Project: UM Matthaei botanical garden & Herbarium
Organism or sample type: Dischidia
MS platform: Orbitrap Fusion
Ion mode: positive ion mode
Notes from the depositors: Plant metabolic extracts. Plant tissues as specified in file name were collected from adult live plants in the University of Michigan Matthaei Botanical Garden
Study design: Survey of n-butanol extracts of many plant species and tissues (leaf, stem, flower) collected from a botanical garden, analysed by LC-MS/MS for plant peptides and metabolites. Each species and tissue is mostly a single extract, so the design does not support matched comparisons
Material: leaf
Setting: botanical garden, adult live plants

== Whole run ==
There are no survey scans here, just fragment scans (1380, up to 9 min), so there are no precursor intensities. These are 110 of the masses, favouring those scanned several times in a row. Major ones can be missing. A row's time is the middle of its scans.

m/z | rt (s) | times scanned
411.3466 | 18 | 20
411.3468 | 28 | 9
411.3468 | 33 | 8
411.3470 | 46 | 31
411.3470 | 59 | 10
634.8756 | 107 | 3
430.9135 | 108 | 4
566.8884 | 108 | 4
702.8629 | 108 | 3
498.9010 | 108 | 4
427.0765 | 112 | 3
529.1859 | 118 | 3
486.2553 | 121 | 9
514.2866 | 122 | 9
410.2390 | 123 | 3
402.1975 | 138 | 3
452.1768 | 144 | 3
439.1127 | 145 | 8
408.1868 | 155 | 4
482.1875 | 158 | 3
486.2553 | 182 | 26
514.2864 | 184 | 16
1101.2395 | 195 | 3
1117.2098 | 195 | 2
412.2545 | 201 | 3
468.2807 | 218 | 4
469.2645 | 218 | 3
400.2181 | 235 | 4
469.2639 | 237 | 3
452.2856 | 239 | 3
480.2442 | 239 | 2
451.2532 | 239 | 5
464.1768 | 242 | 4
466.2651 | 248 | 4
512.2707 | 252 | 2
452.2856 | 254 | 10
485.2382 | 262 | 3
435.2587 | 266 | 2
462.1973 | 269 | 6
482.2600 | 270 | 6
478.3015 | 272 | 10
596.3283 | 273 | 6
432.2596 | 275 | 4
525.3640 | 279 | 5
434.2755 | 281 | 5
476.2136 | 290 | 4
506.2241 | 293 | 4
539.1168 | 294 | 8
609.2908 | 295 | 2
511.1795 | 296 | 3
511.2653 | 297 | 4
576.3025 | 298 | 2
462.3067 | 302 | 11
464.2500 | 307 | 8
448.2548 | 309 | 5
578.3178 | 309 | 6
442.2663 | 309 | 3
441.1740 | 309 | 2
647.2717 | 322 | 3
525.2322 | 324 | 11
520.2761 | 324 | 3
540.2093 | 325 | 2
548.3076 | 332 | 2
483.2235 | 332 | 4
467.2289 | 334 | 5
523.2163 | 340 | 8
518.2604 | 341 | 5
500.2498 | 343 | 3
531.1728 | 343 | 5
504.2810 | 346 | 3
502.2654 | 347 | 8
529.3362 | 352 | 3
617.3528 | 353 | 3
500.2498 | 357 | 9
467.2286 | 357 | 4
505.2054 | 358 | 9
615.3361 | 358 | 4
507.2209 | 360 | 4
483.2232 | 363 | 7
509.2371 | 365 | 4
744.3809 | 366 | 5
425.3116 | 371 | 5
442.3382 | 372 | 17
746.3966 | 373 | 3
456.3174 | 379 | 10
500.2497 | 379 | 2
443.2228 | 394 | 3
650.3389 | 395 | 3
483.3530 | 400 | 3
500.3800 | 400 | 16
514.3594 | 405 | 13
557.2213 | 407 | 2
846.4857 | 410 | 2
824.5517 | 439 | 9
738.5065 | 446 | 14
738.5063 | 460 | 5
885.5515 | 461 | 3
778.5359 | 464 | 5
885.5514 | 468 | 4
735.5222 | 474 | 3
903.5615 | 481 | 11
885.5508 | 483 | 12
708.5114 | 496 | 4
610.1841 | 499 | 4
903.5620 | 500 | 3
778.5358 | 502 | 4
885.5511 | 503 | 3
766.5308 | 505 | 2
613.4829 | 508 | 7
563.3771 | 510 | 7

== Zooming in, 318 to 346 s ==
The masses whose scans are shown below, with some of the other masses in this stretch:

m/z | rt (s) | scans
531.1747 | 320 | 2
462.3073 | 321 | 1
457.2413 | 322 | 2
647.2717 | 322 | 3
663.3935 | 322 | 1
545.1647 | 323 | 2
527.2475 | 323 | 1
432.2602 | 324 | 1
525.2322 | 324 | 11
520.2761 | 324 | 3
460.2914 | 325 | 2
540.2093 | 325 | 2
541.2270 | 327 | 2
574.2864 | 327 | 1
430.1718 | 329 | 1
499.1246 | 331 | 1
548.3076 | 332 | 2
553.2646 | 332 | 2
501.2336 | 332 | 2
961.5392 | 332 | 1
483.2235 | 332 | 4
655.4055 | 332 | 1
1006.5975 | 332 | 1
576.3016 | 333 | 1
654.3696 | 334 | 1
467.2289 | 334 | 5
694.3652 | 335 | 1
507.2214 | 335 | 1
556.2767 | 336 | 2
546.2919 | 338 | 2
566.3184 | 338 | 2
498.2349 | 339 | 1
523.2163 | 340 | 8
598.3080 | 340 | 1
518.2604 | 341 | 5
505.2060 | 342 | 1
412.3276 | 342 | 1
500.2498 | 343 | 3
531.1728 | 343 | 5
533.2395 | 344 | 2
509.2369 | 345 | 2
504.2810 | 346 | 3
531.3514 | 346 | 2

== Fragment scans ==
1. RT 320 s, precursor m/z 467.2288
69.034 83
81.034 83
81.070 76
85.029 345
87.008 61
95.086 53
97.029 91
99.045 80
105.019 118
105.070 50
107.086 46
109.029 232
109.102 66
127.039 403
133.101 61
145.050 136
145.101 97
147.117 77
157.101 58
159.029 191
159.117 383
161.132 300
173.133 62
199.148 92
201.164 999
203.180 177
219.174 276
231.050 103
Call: Ion formula C24H35O9+; adduct and structure open. Estimated probability 0.99. Likely class: Prenol lipids.
Peak formulas, by exact mass: m/z 69.034 C4H5O+; m/z 81.034 C5H5O+; m/z 81.070 C6H9+; m/z 85.029 C4H5O2+; m/z 87.008 C3H3O3+; m/z 95.086 C7H11+; m/z 97.029 C5H5O2+; m/z 99.045 C5H7O2+; m/z 105.019 C3H5O4+; m/z 105.070 C8H9+; m/z 107.086 C8H11+; m/z 109.029 C6H5O2+; m/z 109.102 C8H13+; m/z 127.039 C6H7O3+; m/z 133.101 C10H13+; m/z 145.050 C6H9O4+; m/z 145.101 C11H13+; m/z 147.117 C11H15+; m/z 157.101 C12H13+; m/z 159.029 C6H7O5+; m/z 159.117 C12H15+; m/z 161.132 C12H17+; m/z 173.133 C13H17+; m/z 199.148 C15H19+; m/z 201.164 C15H21+; m/z 203.180 C15H23+; m/z 219.174 C15H23O+; m/z 231.050 C9H11O7+

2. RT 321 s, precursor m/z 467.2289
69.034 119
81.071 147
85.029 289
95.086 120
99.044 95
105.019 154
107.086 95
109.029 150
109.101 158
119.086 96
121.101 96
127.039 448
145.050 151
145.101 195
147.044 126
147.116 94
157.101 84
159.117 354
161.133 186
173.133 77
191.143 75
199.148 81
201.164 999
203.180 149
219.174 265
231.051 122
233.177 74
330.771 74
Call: Ion formula C24H35O9+; adduct and structure open. Estimated probability 0.99. Likely class: Prenol lipids.
Peak formulas, by exact mass: m/z 69.034 C4H5O+; m/z 81.071 C6H9+; m/z 85.029 C4H5O2+; m/z 95.086 C7H11+; m/z 99.044 C5H7O2+; m/z 105.019 C3H5O4+; m/z 107.086 C8H11+; m/z 109.029 C6H5O2+; m/z 109.101 C8H13+; m/z 119.086 C9H11+; m/z 121.101 C9H13+; m/z 127.039 C6H7O3+; m/z 145.050 C6H9O4+; m/z 145.101 C11H13+; m/z 147.044 C9H7O2+; m/z 147.116 C11H15+; m/z 157.101 C12H13+; m/z 159.117 C12H15+; m/z 161.133 C12H17+; m/z 173.133 C13H17+; m/z 191.143 C13H19O+; m/z 199.148 C15H19+; m/z 201.164 C15H21+; m/z 203.180 C15H23+; m/z 219.174 C15H23O+; m/z 231.051 C9H11O7+

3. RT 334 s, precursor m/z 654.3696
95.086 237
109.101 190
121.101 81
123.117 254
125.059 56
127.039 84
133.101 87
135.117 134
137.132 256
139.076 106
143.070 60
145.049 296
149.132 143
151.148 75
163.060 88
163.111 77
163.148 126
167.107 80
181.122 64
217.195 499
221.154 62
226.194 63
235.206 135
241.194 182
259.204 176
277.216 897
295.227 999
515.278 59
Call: Ion formula probably C30H56NO14+. Estimated probability 0.57.
Candidates for C30H52O14 [M+NH4]+, with the chance of each: C=C(C)CC(CCCCCC)C(CC(=O)OCC1OC(O)C(O)C(O)C1O)CC(C)C(=O)OC1(CO)OC(CO)C(O)C1O 0.20; not listed 0.80
Peak formulas, by exact mass: m/z 95.086 C7H11+; m/z 109.101 C8H13+; m/z 121.101 C9H13+; m/z 123.117 C9H15+; m/z 125.059 C7H9O2+; m/z 127.039 C6H7O3+; m/z 133.101 C10H13+; m/z 135.117 C10H15+; m/z 137.132 C10H17+; m/z 139.076 C8H11O2+; m/z 143.070 C7H11O3+; m/z 145.049 C6H9O4+; m/z 149.132 C11H17+; m/z 151.148 C11H19+; m/z 163.060 C6H11O5+; m/z 163.148 C12H19+; m/z 167.107 C10H15O2+; m/z 181.122 C11H17O2+; m/z 217.195 C16H25+; m/z 221.154 C14H21O2+; m/z 235.206 C16H27O+; m/z 241.194 C18H25+; m/z 277.216 C18H29O2+; m/z 295.227 C18H31O3+

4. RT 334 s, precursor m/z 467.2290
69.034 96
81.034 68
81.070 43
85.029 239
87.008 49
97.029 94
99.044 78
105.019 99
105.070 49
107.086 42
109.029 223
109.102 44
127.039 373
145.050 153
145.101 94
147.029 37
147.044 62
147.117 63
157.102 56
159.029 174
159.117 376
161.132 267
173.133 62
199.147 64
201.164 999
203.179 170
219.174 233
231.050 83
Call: Ion formula C24H35O9+; adduct and structure open. Estimated probability 0.99. Likely class: Prenol lipids.
Peak formulas, by exact mass: m/z 69.034 C4H5O+; m/z 81.034 C5H5O+; m/z 81.070 C6H9+; m/z 85.029 C4H5O2+; m/z 87.008 C3H3O3+; m/z 97.029 C5H5O2+; m/z 99.044 C5H7O2+; m/z 105.019 C3H5O4+; m/z 105.070 C8H9+; m/z 107.086 C8H11+; m/z 109.029 C6H5O2+; m/z 109.102 C8H13+; m/z 127.039 C6H7O3+; m/z 145.050 C6H9O4+; m/z 145.101 C11H13+; m/z 147.044 C9H7O2+; m/z 147.117 C11H15+; m/z 157.102 C12H13+; m/z 159.029 C6H7O5+; m/z 159.117 C12H15+; m/z 161.132 C12H17+; m/z 173.133 C13H17+; m/z 199.147 C15H19+; m/z 201.164 C15H21+; m/z 203.179 C15H23+; m/z 219.174 C15H23O+; m/z 231.050 C9H11O7+

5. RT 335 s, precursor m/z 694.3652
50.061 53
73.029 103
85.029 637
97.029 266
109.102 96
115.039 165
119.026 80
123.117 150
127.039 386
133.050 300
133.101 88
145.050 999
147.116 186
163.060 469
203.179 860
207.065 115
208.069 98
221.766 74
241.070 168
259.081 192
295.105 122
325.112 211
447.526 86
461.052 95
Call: Likely formula C32H52O15 ([M+NH4]+, ion C32H56NO15+). Estimated probability 0.98.
Peak formulas, by exact mass: m/z 73.029 C3H5O2+; m/z 85.029 C4H5O2+; m/z 97.029 C5H5O2+; m/z 109.102 C8H13+; m/z 115.039 C5H7O3+; m/z 123.117 C9H15+; m/z 127.039 C6H7O3+; m/z 133.050 C5H9O4+; m/z 133.101 C10H13+; m/z 145.050 C6H9O4+; m/z 147.116 C11H15+; m/z 163.060 C6H11O5+; m/z 203.179 C15H23+; m/z 207.065 C11H11O4+; m/z 241.070 C11H13O6+; m/z 259.081 C11H15O7+; m/z 295.105 C14H17NO6+•; m/z 325.112 C12H21O10+

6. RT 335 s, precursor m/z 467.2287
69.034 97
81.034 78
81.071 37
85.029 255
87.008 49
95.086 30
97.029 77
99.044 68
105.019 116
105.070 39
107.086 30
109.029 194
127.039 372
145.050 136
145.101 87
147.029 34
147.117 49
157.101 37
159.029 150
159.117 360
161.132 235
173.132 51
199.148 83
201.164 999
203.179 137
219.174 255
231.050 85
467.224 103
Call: Ion formula C24H35O9+; adduct and structure open. Estimated probability 0.99. Likely class: Prenol lipids.
Peak formulas, by exact mass: m/z 69.034 C4H5O+; m/z 81.034 C5H5O+; m/z 85.029 C4H5O2+; m/z 87.008 C3H3O3+; m/z 97.029 C5H5O2+; m/z 99.044 C5H7O2+; m/z 105.019 C3H5O4+; m/z 109.029 C6H5O2+; m/z 127.039 C6H7O3+; m/z 145.050 C6H9O4+; m/z 145.101 C11H13+; m/z 147.117 C11H15+; m/z 159.029 C6H7O5+; m/z 159.117 C12H15+; m/z 161.132 C12H17+; m/z 173.132 C13H17+; m/z 199.148 C15H19+; m/z 201.164 C15H21+; m/z 203.179 C15H23+; m/z 219.174 C15H23O+; m/z 231.050 C9H11O7+; m/z 467.224 C24H35O9+ (precursor)

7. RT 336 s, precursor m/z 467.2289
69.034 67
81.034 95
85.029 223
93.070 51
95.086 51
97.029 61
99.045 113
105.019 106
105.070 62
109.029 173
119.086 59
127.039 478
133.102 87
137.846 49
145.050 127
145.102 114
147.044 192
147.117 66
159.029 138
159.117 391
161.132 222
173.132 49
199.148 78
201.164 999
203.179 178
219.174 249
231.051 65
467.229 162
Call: Ion formula probably C24H35O9+. This scan alone may not settle the call. Estimated probability 0.86.
Peak formulas, by exact mass: m/z 69.034 C4H5O+; m/z 81.034 C5H5O+; m/z 85.029 C4H5O2+; m/z 93.070 C7H9+; m/z 95.086 C7H11+; m/z 97.029 C5H5O2+; m/z 99.045 C5H7O2+; m/z 105.019 C3H5O4+; m/z 105.070 C8H9+; m/z 109.029 C6H5O2+; m/z 119.086 C9H11+; m/z 127.039 C6H7O3+; m/z 133.102 C10H13+; m/z 145.050 C6H9O4+; m/z 145.102 C11H13+; m/z 147.044 C9H7O2+; m/z 147.117 C11H15+; m/z 159.029 C6H7O5+; m/z 159.117 C12H15+; m/z 161.132 C12H17+; m/z 173.132 C13H17+; m/z 199.148 C15H19+; m/z 201.164 C15H21+; m/z 203.179 C15H23+; m/z 219.174 C15H23O+; m/z 467.229 C24H35O9+ (precursor)

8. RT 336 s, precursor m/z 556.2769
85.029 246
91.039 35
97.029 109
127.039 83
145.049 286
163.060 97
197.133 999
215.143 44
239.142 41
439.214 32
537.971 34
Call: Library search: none. Formula: undetermined. Small ions: 127.039 C6H7O3+, 97.029 C5H5O2+, 85.029 C4H5O2+.

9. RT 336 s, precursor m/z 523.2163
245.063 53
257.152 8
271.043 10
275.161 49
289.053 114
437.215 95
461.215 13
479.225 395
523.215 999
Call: Likely formula C24H36O11 ([M+Na]+, ion C24H36NaO11+). Estimated probability 0.99. Likely class: Prenol lipids.
Peak formulas, by exact mass: m/z 245.063 C8H14NaO7+; m/z 275.161 C15H24NaO3+; m/z 289.053 C9H14NaO9+; m/z 437.215 C21H34NaO8+ loss of C3H2O3; m/z 479.225 C23H36NaO9+ loss of CO2; m/z 523.215 C24H36NaO11+ (precursor)

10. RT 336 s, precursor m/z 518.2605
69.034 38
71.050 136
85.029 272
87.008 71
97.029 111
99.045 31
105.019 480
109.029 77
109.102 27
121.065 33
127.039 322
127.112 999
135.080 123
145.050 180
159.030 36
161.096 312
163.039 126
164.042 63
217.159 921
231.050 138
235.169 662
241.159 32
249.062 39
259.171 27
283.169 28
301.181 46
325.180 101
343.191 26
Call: Appears at about the same time as scan 9, and together they fit one molecule, C24H36O11, as [M+Na]+ there and [M+NH4]+ here. So this ion is probably C24H40NO11+.
Peak formulas, by exact mass: m/z 71.050 C4H7O+; m/z 85.029 C4H5O2+; m/z 87.008 C3H3O3+; m/z 97.029 C5H5O2+; m/z 105.019 C3H5O4+; m/z 109.029 C6H5O2+; m/z 127.039 C6H7O3+; m/z 127.112 C8H15O+; m/z 135.080 C9H11O+; m/z 145.050 C6H9O4+; m/z 161.096 C11H13O+; m/z 163.039 C9H7O3+; m/z 217.159 C15H21O+; m/z 231.050 C9H11O7+; m/z 235.169 C15H23O2+; m/z 325.180 C21H25O3+

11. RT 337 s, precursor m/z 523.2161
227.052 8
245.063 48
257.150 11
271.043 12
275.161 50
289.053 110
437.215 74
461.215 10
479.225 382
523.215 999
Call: Likely formula C24H36O11 ([M+Na]+, ion C24H36NaO11+). Estimated probability 0.99. Likely class: Prenol lipids.
Peak formulas, by exact mass: m/z 245.063 C8H14NaO7+; m/z 275.161 C15H24NaO3+; m/z 289.053 C9H14NaO9+; m/z 437.215 C21H34NaO8+ loss of C3H2O3; m/z 479.225 C23H36NaO9+ loss of CO2; m/z 523.215 C24H36NaO11+ (precursor)

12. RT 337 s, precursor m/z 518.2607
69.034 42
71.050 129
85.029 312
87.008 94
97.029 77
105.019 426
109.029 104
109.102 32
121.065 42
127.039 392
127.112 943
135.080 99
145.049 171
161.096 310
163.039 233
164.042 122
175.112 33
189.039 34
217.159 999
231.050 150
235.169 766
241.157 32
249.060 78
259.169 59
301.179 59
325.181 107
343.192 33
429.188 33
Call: Appears at about the same time as scan 9, and together they fit one molecule, C24H36O11, as [M+Na]+ there and [M+NH4]+ here. So this ion is probably C24H40NO11+.
Peak formulas, by exact mass: m/z 69.034 C4H5O+; m/z 71.050 C4H7O+; m/z 85.029 C4H5O2+; m/z 87.008 C3H3O3+; m/z 97.029 C5H5O2+; m/z 105.019 C3H5O4+; m/z 109.029 C6H5O2+; m/z 121.065 C8H9O+; m/z 127.039 C6H7O3+; m/z 127.112 C8H15O+; m/z 135.080 C9H11O+; m/z 145.049 C6H9O4+; m/z 161.096 C11H13O+; m/z 163.039 C9H7O3+; m/z 217.159 C15H21O+; m/z 231.050 C9H11O7+; m/z 235.169 C15H23O2+; m/z 249.060 C9H13O8+; m/z 259.169 C17H23O2+; m/z 325.181 C21H25O3+

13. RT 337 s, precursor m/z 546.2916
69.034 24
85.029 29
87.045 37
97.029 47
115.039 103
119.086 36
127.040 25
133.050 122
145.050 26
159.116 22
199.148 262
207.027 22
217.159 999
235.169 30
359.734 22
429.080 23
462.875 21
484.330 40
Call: Likely formula C26H40O11 ([M+NH4]+, ion C26H44NO11+). Estimated probability 0.97.
Peak formulas, by exact mass: m/z 97.029 C5H5O2+; m/z 115.039 C5H7O3+; m/z 133.050 C5H9O4+; m/z 199.148 C15H19+; m/z 217.159 C15H21O+

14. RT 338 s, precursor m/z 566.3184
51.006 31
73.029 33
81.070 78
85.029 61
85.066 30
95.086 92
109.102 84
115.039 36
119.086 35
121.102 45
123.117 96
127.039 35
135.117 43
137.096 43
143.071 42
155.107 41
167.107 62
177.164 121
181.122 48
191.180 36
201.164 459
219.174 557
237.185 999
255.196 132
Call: Likely formula C26H44O12 ([M+NH4]+, ion C26H48NO12+). Estimated probability 0.98.
Peak formulas, by exact mass: m/z 81.070 C6H9+; m/z 85.029 C4H5O2+; m/z 95.086 C7H11+; m/z 109.102 C8H13+; m/z 121.102 C9H13+; m/z 123.117 C9H15+; m/z 135.117 C10H15+; m/z 137.096 C9H13O+; m/z 143.071 C7H11O3+; m/z 155.107 C9H15O2+; m/z 167.107 C10H15O2+; m/z 177.164 C13H21+; m/z 181.122 C11H17O2+; m/z 201.164 C15H21+; m/z 219.174 C15H23O+; m/z 237.185 C15H25O2+; m/z 255.196 C15H27O3+

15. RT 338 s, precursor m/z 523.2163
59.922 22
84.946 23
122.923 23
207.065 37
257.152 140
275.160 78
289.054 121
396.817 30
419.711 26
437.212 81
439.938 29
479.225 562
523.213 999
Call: Likely formula C24H36O11 ([M+Na]+, ion C24H36NaO11+). Estimated probability 0.93.
Peak formulas, by exact mass: m/z 207.065 C11H11O4+; m/z 257.152 C15H22NaO2+; m/z 289.054 C9H14NaO9+; m/z 479.225 C23H36NaO9+ loss of CO2; m/z 523.213 C24H36NaO11+ (precursor)

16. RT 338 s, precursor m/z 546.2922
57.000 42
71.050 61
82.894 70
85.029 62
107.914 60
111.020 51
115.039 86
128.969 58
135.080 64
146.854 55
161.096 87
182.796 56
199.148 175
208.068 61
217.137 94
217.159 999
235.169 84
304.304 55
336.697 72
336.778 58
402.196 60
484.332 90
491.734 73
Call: Likely formula C26H40O11 ([M+NH4]+, ion C26H44NO11+). Estimated probability 0.76.
Candidates for C26H40O11 [M+NH4]+, with the chance of each: tinosinenside, CC1=CC(=O)C2C3C(C(C)(C)OC4OC(COC5OCC(O)(CO)C5O)C(O)C(O)C4O)CCC2(C)C13 0.12; CC(C=CC1C(C)=CC(=O)CC1(C)C)=CCOC1OC(COC2OCC(O)(CO)C2O)C(O)C(O)C1O 0.07; not listed 0.81
Peak formulas, by exact mass: m/z 71.050 C4H7O+; m/z 85.029 C4H5O2+; m/z 115.039 C5H7O3+; m/z 135.080 C9H11O+; m/z 161.096 C11H13O+; m/z 199.148 C15H19+; m/z 217.159 C15H21O+; m/z 235.169 C15H23O2+; m/z 402.196 C15H32NO11+

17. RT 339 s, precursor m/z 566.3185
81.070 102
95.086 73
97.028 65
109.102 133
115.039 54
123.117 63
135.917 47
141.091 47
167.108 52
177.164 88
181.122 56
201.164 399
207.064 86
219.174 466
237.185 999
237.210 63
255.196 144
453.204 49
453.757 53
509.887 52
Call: Likely formula C26H44O12 ([M+NH4]+, ion C26H48NO12+). Estimated probability 0.97.
Peak formulas, by exact mass: m/z 81.070 C6H9+; m/z 95.086 C7H11+; m/z 97.028 C5H5O2+; m/z 109.102 C8H13+; m/z 115.039 C5H7O3+; m/z 123.117 C9H15+; m/z 141.091 C8H13O2+; m/z 167.108 C10H15O2+; m/z 177.164 C13H21+; m/z 181.122 C11H17O2+; m/z 201.164 C15H21+; m/z 219.174 C15H23O+; m/z 237.185 C15H25O2+; m/z 255.196 C15H27O3+

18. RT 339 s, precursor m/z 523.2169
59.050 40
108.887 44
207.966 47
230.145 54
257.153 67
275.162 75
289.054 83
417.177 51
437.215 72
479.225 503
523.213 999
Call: Likely formula C24H36O11 ([M+Na]+, ion C24H36NaO11+). Estimated probability 0.93.
Peak formulas, by exact mass: m/z 59.050 C3H7O+; m/z 257.153 C17H21O2+; m/z 275.162 C15H24NaO3+; m/z 417.177 C19H29O10+; m/z 437.215 C21H34NaO8+ loss of C3H2O3; m/z 479.225 C23H36NaO9+ loss of CO2; m/z 523.213 C24H36NaO11+ (precursor)

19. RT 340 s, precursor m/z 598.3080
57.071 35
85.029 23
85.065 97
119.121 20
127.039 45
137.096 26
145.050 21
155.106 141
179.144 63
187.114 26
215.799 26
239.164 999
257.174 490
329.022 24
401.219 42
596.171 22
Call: Ion formula probably C26H48NO14+. Another ion of the same compound would help confirm this. Estimated probability 0.62.
Peak formulas, by exact mass: m/z 85.065 C5H9O+; m/z 127.039 C6H7O3+; m/z 155.106 C9H15O2+; m/z 179.144 C12H19O+; m/z 239.164 C14H23O3+; m/z 257.174 C14H25O4+; m/z 401.219 C20H33O8+

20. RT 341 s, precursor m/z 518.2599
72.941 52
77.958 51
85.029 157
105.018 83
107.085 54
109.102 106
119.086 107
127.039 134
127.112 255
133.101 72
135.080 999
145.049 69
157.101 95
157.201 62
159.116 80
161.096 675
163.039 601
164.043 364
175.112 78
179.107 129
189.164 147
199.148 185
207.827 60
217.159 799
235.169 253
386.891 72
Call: Comes out with scan 9, and the two masses fit one molecule, C24H36O11, as [M+Na]+ there and [M+NH4]+ here. The ion is then C24H40NO11+.
Peak formulas, by exact mass: m/z 85.029 C4H5O2+; m/z 105.018 C3H5O4+; m/z 107.085 C8H11+; m/z 109.102 C8H13+; m/z 119.086 C9H11+; m/z 127.039 C6H7O3+; m/z 127.112 C8H15O+; m/z 133.101 C10H13+; m/z 135.080 C9H11O+; m/z 145.049 C6H9O4+; m/z 157.101 C12H13+; m/z 159.116 C12H15+; m/z 161.096 C11H13O+; m/z 163.039 C9H7O3+; m/z 175.112 C12H15O+; m/z 179.107 C11H15O2+; m/z 189.164 C14H21+; m/z 199.148 C15H19+; m/z 217.159 C15H21O+; m/z 235.169 C15H23O2+

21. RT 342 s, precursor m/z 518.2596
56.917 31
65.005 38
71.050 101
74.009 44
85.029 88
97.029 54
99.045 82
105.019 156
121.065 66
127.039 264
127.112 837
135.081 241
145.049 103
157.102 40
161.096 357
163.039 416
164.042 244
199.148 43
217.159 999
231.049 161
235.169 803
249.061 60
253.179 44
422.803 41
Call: Appears at about the same time as scan 9, and the two masses fit one molecule, C24H36O11, as [M+Na]+ there and [M+NH4]+ here. So this ion is probably C24H40NO11+.
Peak formulas, by exact mass: m/z 71.050 C4H7O+; m/z 85.029 C4H5O2+; m/z 97.029 C5H5O2+; m/z 99.045 C5H7O2+; m/z 105.019 C3H5O4+; m/z 121.065 C8H9O+; m/z 127.039 C6H7O3+; m/z 127.112 C8H15O+; m/z 135.081 C9H11O+; m/z 145.049 C6H9O4+; m/z 157.102 C12H13+; m/z 161.096 C11H13O+; m/z 163.039 C9H7O3+; m/z 199.148 C15H19+; m/z 217.159 C15H21O+; m/z 231.049 C9H11O7+; m/z 235.169 C15H23O2+; m/z 249.061 C9H13O8+

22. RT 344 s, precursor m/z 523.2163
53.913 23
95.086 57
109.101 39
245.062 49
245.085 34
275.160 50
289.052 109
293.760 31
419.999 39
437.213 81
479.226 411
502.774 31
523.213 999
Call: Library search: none. Formula: undetermined. Mass differences fit CO2 to 479.226. Small ions: 109.101 C8H13+, 95.086 C7H11+.

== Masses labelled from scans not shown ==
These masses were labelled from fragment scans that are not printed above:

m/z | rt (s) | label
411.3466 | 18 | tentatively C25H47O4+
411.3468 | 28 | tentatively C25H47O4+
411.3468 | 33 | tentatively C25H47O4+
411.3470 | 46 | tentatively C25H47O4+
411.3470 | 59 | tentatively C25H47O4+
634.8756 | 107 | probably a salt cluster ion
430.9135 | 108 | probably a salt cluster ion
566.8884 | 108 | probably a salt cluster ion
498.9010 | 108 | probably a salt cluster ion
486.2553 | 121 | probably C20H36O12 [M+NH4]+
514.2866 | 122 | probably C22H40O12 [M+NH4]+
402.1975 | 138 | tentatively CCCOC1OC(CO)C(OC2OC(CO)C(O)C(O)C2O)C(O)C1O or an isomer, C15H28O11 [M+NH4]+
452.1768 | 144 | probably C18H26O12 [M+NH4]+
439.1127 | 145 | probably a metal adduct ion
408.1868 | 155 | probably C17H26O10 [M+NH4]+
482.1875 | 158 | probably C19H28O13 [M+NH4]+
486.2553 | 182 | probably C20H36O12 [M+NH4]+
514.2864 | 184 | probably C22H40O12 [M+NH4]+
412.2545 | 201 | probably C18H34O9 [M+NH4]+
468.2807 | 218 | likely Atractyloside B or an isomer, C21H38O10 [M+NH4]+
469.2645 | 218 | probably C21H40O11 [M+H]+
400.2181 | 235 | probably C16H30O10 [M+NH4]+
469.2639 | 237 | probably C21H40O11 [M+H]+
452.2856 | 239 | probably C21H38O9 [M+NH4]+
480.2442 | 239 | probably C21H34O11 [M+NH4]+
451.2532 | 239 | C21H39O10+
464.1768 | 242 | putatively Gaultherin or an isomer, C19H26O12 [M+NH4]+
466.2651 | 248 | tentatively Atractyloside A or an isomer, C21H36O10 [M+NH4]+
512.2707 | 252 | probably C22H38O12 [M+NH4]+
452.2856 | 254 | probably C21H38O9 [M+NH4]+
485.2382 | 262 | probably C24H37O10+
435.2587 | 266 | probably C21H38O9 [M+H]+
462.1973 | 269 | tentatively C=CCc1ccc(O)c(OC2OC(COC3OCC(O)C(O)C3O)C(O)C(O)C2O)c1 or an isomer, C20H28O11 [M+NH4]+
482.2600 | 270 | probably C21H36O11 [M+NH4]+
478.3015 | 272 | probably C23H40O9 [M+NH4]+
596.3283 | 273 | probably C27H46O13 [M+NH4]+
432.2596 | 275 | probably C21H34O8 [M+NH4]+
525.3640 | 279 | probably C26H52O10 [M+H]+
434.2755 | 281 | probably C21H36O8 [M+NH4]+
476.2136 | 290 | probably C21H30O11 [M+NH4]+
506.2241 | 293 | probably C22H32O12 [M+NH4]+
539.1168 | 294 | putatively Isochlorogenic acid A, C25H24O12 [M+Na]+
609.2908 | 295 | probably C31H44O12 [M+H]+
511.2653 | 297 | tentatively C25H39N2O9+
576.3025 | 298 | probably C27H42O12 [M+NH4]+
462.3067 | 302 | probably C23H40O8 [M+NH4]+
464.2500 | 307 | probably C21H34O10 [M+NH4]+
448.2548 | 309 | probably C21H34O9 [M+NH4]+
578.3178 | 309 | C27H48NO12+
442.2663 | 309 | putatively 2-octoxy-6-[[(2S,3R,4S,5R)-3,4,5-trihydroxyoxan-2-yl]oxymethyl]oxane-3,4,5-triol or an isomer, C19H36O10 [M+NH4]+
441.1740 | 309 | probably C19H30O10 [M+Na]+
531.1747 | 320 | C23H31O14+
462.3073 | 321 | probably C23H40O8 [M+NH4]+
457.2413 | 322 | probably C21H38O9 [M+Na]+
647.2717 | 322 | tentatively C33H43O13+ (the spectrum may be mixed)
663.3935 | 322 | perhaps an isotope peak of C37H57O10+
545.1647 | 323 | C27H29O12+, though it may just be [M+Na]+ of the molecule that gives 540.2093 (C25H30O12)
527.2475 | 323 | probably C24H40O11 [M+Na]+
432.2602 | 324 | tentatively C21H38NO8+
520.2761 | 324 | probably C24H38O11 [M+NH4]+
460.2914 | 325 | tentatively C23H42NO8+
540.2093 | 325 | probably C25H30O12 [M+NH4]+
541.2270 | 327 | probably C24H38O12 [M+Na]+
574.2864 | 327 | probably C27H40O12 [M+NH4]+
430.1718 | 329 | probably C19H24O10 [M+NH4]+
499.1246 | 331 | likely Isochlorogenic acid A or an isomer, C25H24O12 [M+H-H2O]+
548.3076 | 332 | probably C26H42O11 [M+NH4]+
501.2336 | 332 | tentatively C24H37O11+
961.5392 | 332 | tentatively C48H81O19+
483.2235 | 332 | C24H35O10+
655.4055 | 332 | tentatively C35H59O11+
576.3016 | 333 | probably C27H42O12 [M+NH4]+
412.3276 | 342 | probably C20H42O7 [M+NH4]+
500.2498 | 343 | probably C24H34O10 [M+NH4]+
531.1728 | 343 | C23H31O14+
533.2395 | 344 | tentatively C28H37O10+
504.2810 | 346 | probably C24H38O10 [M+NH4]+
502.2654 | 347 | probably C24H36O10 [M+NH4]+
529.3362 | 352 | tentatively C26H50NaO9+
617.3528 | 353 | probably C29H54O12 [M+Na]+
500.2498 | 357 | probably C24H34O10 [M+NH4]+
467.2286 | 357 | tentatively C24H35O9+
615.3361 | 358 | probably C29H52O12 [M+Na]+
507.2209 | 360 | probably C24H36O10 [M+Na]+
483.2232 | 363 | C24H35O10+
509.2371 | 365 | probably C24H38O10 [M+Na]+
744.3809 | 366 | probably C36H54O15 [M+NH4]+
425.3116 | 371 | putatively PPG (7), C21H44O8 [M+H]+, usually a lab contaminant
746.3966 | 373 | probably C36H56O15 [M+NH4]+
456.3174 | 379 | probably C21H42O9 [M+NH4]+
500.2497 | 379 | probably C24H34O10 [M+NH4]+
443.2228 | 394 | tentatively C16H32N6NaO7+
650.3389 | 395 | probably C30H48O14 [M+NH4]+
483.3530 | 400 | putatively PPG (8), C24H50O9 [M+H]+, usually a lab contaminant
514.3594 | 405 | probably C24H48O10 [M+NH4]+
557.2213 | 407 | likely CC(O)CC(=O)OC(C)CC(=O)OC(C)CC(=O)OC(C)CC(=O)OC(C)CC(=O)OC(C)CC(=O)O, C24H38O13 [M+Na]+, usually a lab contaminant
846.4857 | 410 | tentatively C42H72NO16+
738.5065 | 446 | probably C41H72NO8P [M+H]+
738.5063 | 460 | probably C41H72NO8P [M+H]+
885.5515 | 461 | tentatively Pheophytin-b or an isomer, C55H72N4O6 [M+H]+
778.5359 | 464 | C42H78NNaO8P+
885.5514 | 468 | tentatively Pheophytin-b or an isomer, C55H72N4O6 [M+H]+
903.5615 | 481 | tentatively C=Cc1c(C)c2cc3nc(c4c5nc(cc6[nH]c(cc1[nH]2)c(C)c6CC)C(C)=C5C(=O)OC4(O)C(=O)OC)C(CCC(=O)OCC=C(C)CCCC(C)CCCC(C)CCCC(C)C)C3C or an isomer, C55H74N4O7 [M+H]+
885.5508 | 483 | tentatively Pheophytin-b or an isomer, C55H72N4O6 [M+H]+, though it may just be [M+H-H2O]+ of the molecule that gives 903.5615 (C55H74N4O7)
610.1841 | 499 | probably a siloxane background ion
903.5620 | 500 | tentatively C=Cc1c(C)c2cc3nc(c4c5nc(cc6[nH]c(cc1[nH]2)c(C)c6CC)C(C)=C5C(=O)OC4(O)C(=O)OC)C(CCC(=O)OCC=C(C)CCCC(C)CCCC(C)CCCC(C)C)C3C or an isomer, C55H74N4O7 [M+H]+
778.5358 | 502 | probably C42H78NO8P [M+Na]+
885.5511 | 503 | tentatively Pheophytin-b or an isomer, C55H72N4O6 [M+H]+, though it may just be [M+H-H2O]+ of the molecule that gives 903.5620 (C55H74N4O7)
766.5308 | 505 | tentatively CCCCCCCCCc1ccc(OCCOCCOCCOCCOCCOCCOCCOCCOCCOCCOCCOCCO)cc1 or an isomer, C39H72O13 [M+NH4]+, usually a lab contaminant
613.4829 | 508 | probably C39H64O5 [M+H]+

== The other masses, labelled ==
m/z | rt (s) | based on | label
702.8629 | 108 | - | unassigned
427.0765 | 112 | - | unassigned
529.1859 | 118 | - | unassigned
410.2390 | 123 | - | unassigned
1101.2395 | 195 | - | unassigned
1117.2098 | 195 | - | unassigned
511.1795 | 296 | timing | probably [M+Na]+ of the molecule that gives 506.2241 (C22H32O12)
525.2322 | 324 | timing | probably [M+Na]+ of the molecule that gives 520.2761 (C24H38O11)
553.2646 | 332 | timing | probably [M+Na]+ of the molecule that gives 548.3076 (C26H42O11)
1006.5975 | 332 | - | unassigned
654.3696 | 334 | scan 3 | tentatively C30H56NO14+
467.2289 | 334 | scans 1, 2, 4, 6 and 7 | C24H35O9+
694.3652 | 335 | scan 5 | probably C32H52O15 [M+NH4]+
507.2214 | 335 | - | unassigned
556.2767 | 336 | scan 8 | unassigned
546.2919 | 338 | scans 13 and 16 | probably C26H40O11 [M+NH4]+
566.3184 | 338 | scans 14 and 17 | probably C26H44O12 [M+NH4]+
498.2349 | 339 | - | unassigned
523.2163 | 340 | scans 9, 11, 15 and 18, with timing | probably [M+Na]+ of the molecule that gives 518.2604 (C24H36O11)
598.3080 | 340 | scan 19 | tentatively C26H48NO14+
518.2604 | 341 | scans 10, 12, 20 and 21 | probably C24H36O11 [M+NH4]+
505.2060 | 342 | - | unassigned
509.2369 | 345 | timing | probably [M+Na]+ of the molecule that gives 504.2810 (C24H38O10)
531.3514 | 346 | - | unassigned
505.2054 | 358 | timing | probably [M+Na]+ of the molecule that gives 500.2498 (C24H34O10)
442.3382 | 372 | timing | probably [M+NH4]+ of the molecule that gives 425.3116 (putatively PPG (7)), usually a lab contaminant
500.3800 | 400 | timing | probably [M+NH4]+ of the molecule that gives 483.3530 (putatively PPG (8)), usually a lab contaminant
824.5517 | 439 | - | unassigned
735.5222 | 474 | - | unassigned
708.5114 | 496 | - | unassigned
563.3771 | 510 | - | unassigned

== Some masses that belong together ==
- At 293 s, 2 masses probably come from one molecule, C22H32O12: 506.2241 [M+NH4]+ and 511.1795 [M+Na]+.
- At 324 s, 2 masses probably come from one molecule, C24H38O11: 520.2761 [M+NH4]+ and 525.2322 [M+Na]+.
- At 332 s, 2 masses probably come from one molecule, C26H42O11: 548.3076 [M+NH4]+ and 553.2646 [M+Na]+.
- At 341 s, 2 masses probably come from one molecule, C24H36O11: 518.2604 [M+NH4]+ and 523.2163 [M+Na]+.
- At 346 s, 2 masses probably come from one molecule, C24H38O10: 504.2810 [M+NH4]+ and 509.2369 [M+Na]+.
- At 357 s, 2 masses probably come from one molecule, C24H34O10: 500.2498 [M+NH4]+ and 505.2054 [M+Na]+.
- At 371 s, 2 masses probably come from one molecule, putatively PPG (7) (C21H44O8), usually a lab contaminant: 425.3116 [M+H]+ and 442.3382 [M+NH4]+.
- At 400 s, 2 masses probably come from one molecule, putatively PPG (8) (C24H50O9), usually a lab contaminant: 483.3530 [M+H]+ and 500.3800 [M+NH4]+.